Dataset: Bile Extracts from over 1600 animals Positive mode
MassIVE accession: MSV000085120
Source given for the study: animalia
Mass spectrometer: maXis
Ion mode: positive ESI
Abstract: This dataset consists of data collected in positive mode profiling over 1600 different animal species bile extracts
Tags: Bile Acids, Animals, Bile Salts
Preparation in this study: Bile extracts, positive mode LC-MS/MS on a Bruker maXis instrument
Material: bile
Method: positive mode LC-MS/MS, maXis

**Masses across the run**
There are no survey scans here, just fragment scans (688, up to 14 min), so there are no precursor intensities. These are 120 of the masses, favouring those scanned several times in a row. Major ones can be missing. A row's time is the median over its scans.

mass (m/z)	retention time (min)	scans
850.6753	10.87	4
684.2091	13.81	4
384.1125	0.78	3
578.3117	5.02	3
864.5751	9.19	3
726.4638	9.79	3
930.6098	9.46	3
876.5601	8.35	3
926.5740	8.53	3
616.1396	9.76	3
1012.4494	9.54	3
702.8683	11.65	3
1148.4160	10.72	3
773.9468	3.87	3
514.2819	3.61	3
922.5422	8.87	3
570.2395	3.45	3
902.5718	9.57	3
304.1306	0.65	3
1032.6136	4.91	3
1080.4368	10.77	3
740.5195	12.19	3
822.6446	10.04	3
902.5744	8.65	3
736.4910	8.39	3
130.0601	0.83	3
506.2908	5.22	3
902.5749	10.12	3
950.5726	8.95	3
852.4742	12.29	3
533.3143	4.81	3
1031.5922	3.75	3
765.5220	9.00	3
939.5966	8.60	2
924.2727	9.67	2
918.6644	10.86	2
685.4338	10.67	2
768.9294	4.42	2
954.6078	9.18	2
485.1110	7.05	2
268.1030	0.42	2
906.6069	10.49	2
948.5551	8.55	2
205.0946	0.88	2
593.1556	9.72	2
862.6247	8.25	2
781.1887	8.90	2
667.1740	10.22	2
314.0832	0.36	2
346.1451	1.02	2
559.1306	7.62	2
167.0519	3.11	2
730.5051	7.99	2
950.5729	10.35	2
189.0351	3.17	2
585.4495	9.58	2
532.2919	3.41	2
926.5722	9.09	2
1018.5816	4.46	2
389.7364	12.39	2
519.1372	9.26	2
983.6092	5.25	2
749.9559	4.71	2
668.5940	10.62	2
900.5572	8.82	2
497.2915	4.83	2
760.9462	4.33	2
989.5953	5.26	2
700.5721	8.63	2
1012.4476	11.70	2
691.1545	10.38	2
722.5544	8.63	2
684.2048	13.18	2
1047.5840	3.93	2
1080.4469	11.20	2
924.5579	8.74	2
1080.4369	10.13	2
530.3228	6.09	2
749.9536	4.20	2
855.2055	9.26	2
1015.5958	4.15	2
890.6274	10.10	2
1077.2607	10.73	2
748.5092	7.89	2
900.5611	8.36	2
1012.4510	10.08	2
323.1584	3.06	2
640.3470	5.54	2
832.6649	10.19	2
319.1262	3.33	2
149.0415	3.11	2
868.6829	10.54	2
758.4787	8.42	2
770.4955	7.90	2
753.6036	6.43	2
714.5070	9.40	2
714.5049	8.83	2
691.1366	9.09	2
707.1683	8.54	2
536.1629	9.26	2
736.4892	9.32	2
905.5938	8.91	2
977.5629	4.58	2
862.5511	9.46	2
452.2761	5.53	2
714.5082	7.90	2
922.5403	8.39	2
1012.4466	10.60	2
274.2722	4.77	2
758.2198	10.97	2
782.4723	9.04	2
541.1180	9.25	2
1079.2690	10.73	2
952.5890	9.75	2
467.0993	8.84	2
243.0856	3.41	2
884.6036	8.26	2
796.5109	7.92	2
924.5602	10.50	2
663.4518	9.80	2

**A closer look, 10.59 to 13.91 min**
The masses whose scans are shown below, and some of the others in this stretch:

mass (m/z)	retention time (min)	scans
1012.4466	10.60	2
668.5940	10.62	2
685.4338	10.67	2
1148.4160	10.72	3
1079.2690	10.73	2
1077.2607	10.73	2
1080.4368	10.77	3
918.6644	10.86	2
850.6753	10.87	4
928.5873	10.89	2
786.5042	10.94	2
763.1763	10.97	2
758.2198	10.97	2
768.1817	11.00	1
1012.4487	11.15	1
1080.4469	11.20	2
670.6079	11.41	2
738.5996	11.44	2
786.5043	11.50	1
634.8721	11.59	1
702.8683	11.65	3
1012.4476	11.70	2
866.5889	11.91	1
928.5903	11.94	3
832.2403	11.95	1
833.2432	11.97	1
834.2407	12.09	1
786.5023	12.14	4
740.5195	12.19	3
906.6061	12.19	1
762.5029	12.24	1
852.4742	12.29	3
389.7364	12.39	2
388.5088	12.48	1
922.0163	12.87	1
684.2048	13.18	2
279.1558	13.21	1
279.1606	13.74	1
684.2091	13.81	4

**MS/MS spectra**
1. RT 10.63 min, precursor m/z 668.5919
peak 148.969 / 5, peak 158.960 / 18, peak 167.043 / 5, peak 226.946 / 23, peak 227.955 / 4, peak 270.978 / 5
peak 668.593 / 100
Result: Reads as inorganic or metal-containing ion. Estimated probability 0.80.

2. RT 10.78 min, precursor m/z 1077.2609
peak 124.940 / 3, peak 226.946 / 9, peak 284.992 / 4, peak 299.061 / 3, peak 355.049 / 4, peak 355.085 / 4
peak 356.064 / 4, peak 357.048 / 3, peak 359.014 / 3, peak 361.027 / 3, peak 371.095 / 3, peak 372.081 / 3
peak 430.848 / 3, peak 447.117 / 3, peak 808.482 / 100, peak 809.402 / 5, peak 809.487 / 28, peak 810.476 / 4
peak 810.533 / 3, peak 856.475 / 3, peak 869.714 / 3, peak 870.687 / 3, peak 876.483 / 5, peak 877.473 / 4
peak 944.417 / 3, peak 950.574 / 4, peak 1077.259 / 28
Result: Reads as siloxane background ion. This scan alone may not settle the call. Estimated probability 0.93.

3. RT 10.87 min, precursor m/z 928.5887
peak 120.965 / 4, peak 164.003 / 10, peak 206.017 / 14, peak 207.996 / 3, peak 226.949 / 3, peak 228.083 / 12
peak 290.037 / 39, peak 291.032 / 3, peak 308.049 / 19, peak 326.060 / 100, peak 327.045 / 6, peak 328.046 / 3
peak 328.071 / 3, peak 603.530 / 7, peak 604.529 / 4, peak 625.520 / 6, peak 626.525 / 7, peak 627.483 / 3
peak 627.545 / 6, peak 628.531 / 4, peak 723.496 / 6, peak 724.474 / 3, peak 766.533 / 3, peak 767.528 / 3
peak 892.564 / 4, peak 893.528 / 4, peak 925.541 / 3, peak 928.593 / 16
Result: [M+Na]+ of C47H88NO13P; a weak lead is CCCCCCCCC=CCCCCCCCC(=O)OCC(COP(=O)(O)OCCNCC1(O)OCC(O)C(O)C1O)OC(=O)CCCCCCCC=CCCCCCCCC or something close to it. Estimated probability 0.51. Likely class: Glycerophospholipids.
Possible structures for C47H88NO13P [M+Na]+ (probability): CCCCCCCCC=CCCCCCCCC(=O)OCC(COP(=O)(O)OCCNCC1(O)OCC(O)C(O)C1O)OC(=O)CCCCCCCC=CCCCCCCCC 10% | something else 90%

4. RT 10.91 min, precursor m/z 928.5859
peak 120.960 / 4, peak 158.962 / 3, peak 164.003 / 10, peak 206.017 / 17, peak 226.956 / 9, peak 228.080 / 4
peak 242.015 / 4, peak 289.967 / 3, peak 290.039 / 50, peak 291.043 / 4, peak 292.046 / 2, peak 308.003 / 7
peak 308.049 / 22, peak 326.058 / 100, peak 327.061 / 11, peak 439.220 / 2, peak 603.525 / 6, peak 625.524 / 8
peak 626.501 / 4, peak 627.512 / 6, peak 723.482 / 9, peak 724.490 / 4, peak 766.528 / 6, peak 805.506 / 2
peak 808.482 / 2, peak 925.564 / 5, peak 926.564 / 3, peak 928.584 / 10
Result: [M+Na]+ of C47H88NO13P; a weak lead is CCCCCCCCC=CCCCCCCCC(=O)OCC(COP(=O)(O)OCCNCC1(O)OCC(O)C(O)C1O)OC(=O)CCCCCCCC=CCCCCCCCC or something close to it. Estimated probability 0.51. Likely class: Glycerophospholipids. This scan alone may not settle the call.
Possible structures for C47H88NO13P [M+Na]+ (probability): CCCCCCCCC=CCCCCCCCC(=O)OCC(COP(=O)(O)OCCNCC1(O)OCC(O)C(O)C1O)OC(=O)CCCCCCCC=CCCCCCCCC 17% | something else 83%

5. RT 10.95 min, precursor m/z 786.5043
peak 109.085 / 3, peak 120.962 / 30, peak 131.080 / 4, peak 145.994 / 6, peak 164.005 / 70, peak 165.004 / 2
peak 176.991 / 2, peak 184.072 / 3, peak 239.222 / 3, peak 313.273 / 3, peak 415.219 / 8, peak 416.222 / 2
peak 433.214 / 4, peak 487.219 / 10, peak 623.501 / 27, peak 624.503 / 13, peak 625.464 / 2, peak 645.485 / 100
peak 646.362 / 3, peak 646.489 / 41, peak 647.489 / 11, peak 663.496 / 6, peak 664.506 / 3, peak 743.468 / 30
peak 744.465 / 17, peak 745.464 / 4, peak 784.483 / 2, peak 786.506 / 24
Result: The ion is C43H74NNaO8P+.

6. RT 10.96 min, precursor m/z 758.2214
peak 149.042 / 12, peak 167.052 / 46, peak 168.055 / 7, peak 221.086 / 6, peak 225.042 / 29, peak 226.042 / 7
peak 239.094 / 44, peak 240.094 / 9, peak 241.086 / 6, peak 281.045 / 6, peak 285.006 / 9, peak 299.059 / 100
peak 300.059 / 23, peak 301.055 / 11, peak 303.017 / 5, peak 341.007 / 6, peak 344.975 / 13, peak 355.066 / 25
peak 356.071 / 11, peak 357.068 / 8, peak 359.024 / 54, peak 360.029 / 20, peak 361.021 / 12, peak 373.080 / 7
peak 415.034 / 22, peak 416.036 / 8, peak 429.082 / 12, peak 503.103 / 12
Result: Reads as siloxane background ion. Estimated probability 0.95.

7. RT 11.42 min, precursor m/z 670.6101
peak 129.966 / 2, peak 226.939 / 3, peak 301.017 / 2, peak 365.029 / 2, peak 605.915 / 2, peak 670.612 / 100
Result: The ion is C42H81NNaO3+. Another ion of the same compound would help confirm this.

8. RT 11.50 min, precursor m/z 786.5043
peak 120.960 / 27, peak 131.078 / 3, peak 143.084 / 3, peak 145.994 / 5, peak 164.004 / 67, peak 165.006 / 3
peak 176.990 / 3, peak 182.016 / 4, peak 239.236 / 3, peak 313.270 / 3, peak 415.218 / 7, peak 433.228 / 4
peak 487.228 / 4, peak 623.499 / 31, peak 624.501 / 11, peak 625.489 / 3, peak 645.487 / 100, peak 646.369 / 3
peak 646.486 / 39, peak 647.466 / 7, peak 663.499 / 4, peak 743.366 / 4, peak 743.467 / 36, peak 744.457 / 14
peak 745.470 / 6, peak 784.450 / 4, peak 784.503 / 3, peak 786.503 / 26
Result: The ion is C43H74NNaO8P+.

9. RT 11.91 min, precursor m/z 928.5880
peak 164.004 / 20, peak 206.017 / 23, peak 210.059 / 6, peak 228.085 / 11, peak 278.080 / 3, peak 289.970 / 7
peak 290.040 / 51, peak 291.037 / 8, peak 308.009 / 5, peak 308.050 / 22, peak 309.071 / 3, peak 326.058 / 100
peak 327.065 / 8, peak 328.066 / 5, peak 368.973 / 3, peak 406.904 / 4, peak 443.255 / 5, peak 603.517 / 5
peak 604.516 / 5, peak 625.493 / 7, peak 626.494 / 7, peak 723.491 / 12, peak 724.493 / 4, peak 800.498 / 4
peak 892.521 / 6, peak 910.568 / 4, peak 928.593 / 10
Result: [M+Na]+ of C47H88NO13P; a weak lead is CCCCCCCCC=CCCCCCCCC(=O)OCC(COP(=O)(O)OCCNCC1(O)OCC(O)C(O)C1O)OC(=O)CCCCCCCC=CCCCCCCCC or something close to it. Estimated probability 0.51. Likely class: Glycerophospholipids. This scan alone may not settle the call.
Possible structures for C47H88NO13P [M+Na]+ (probability): CCCCCCCCC=CCCCCCCCC(=O)OCC(COP(=O)(O)OCCNCC1(O)OCC(O)C(O)C1O)OC(=O)CCCCCCCC=CCCCCCCCC 17% | something else 83%

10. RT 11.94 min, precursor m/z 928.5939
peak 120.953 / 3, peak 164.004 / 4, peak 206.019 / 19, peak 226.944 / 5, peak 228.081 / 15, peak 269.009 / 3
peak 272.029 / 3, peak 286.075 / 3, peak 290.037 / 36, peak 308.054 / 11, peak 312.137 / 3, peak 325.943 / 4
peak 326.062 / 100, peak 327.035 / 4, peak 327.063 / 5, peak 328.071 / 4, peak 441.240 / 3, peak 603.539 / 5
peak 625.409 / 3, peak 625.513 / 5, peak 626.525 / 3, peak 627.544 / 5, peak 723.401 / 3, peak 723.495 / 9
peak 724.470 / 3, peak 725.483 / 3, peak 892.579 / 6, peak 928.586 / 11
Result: [M+Na]+ of C47H88NO13P; a weak lead is CCCCCCCCC=CCCCCCCCC(=O)OCC(COP(=O)(O)OCCNCC1(O)OCC(O)C(O)C1O)OC(=O)CCCCCCCC=CCCCCCCCC or something close to it. Estimated probability 0.51. Likely class: Glycerophospholipids.
Possible structures for C47H88NO13P [M+Na]+ (probability): CCCCCCCCC=CCCCCCCCC(=O)OCC(COP(=O)(O)OCCNCC1(O)OCC(O)C(O)C1O)OC(=O)CCCCCCCC=CCCCCCCCC 10% | something else 90%

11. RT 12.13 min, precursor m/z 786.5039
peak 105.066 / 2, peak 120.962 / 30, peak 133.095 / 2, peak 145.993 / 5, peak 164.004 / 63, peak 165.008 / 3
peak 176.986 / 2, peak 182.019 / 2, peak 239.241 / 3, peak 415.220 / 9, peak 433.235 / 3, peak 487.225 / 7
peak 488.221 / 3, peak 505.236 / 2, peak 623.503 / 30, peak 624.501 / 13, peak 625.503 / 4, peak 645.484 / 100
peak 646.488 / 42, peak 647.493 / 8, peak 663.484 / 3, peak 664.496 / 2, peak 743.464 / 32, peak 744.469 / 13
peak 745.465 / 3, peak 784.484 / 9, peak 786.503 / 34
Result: Likely formula C43H74NO8P ([M+Na]+, ion C43H74NNaO8P+).

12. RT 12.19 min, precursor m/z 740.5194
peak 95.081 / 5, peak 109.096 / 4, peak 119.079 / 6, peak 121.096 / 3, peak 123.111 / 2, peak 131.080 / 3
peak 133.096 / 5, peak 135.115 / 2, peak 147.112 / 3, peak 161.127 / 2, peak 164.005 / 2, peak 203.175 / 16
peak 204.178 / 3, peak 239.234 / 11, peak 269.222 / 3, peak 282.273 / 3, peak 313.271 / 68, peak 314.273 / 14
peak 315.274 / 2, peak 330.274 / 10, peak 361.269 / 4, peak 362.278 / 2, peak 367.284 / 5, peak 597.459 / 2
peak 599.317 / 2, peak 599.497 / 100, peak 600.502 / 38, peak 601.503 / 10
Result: [M+H]+ of PE 36:4, C41H74NO8P (rule-based lipid annotation).

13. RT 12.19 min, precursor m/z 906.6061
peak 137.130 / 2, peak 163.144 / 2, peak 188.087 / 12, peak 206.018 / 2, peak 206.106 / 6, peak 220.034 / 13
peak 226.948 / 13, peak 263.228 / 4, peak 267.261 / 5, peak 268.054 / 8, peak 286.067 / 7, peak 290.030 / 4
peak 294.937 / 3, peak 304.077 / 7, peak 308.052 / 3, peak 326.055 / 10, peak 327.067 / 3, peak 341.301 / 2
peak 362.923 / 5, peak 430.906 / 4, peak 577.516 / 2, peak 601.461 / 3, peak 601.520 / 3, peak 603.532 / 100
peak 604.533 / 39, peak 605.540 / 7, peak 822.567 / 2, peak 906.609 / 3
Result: [M+H]+ of C47H88NO13P; a weak lead is CCCCCC=CCC=CCCCCCCCC(=O)OC(COC(=O)CCCCCCCCCCCCCCCCC)COP(=O)(O)OCCNCC1(O)OCC(O)C(O)C1O or something close to it. Estimated probability 0.52. Likely class: Glycerophospholipids.
Possible structures for C47H88NO13P [M+H]+ (probability): CCCCCC=CCC=CCCCCCCCC(=O)OC(COC(=O)CCCCCCCCCCCCCCCCC)COP(=O)(O)OCCNCC1(O)OCC(O)C(O)C1O 29% | something else 71%

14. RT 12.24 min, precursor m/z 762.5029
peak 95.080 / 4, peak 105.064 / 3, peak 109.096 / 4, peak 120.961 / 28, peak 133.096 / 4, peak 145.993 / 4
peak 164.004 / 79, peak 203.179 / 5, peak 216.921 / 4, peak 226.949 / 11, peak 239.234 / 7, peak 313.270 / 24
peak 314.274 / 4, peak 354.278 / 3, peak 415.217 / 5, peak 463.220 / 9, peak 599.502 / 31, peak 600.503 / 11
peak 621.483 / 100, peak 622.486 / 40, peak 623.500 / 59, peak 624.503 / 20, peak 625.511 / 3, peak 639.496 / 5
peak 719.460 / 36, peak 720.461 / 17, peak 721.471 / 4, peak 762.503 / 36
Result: Comes out with scan 12, and together they fit one molecule, C41H74NO8P, as [M+H]+ there and [M+Na]+ here. That would make the ion C41H74NNaO8P+.

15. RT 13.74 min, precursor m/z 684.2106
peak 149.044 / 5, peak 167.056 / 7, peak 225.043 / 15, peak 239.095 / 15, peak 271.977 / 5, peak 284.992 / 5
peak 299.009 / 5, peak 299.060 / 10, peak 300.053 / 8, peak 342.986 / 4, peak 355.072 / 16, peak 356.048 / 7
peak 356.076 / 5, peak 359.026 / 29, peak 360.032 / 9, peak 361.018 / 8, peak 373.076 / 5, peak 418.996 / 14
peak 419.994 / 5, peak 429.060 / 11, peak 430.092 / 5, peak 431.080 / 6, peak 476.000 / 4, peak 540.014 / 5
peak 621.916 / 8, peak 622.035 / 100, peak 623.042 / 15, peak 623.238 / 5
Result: Reads as siloxane background ion. This scan alone may not settle the call. Estimated probability 0.88.

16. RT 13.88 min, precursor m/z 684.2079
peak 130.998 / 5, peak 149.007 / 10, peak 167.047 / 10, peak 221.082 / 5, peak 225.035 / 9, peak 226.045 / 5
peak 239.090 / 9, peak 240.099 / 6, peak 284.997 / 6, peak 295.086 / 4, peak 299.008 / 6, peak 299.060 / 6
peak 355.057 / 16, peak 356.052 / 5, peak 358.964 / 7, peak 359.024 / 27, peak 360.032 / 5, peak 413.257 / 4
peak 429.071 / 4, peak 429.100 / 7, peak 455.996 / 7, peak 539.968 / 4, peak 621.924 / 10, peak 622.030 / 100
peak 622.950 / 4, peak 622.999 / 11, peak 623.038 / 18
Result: Reads as siloxane background ion. This scan alone may not settle the call. Estimated probability 0.84.

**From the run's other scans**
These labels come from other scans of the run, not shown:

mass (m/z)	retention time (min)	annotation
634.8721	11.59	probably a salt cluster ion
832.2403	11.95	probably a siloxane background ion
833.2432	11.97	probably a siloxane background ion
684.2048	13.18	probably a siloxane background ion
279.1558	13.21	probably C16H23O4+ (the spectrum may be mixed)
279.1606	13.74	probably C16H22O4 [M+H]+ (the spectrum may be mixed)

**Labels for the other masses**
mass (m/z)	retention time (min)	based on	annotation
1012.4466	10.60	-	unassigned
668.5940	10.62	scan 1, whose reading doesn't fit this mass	unassigned
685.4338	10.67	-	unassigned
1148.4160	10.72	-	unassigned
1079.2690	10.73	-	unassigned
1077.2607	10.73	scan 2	probably a siloxane background ion
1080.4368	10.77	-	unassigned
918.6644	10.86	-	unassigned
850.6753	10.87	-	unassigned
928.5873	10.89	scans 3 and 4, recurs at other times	tentatively CCCCCCCCC=CCCCCCCCC(=O)OCC(COP(=O)(O)OCCNCC1(O)OCC(O)C(O)C1O)OC(=O)CCCCCCCC=CCCCCCCCC or an isomer, C47H88NO13P [M+Na]+ (perhaps background, or a peak's tail)
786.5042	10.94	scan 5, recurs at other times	probably C43H74NNaO8P+ (perhaps background, or a peak's tail)
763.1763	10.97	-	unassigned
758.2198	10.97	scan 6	probably a siloxane background ion
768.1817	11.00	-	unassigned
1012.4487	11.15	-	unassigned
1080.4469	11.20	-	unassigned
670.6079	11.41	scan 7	probably C42H81NNaO3+
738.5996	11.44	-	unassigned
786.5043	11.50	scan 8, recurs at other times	probably C43H74NNaO8P+ (perhaps background, or a peak's tail)
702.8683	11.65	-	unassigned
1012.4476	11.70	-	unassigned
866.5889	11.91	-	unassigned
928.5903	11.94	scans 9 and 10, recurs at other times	tentatively CCCCCCCCC=CCCCCCCCC(=O)OCC(COP(=O)(O)OCCNCC1(O)OCC(O)C(O)C1O)OC(=O)CCCCCCCC=CCCCCCCCC or an isomer, C47H88NO13P [M+Na]+ (perhaps background, or a peak's tail)
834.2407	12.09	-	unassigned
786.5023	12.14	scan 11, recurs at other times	probably C43H74NO8P [M+Na]+ (perhaps background, or a peak's tail)
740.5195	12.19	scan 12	PE 36:4, C41H74NO8P [M+H]+
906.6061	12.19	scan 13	tentatively CCCCCC=CCC=CCCCCCCCC(=O)OC(COC(=O)CCCCCCCCCCCCCCCCC)COP(=O)(O)OCCNCC1(O)OCC(O)C(O)C1O or an isomer, C47H88NO13P [M+H]+
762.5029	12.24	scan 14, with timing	probably [M+Na]+ of the molecule that gives 740.5195 (PE 36:4)
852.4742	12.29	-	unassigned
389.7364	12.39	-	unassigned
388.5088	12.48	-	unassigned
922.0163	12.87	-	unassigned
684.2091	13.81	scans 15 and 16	probably a siloxane background ion

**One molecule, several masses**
- At 12.19 min, 2 masses probably come from one molecule, PE 36:4 (C41H74NO8P): 740.5195 [M+H]+ and 762.5029 [M+Na]+.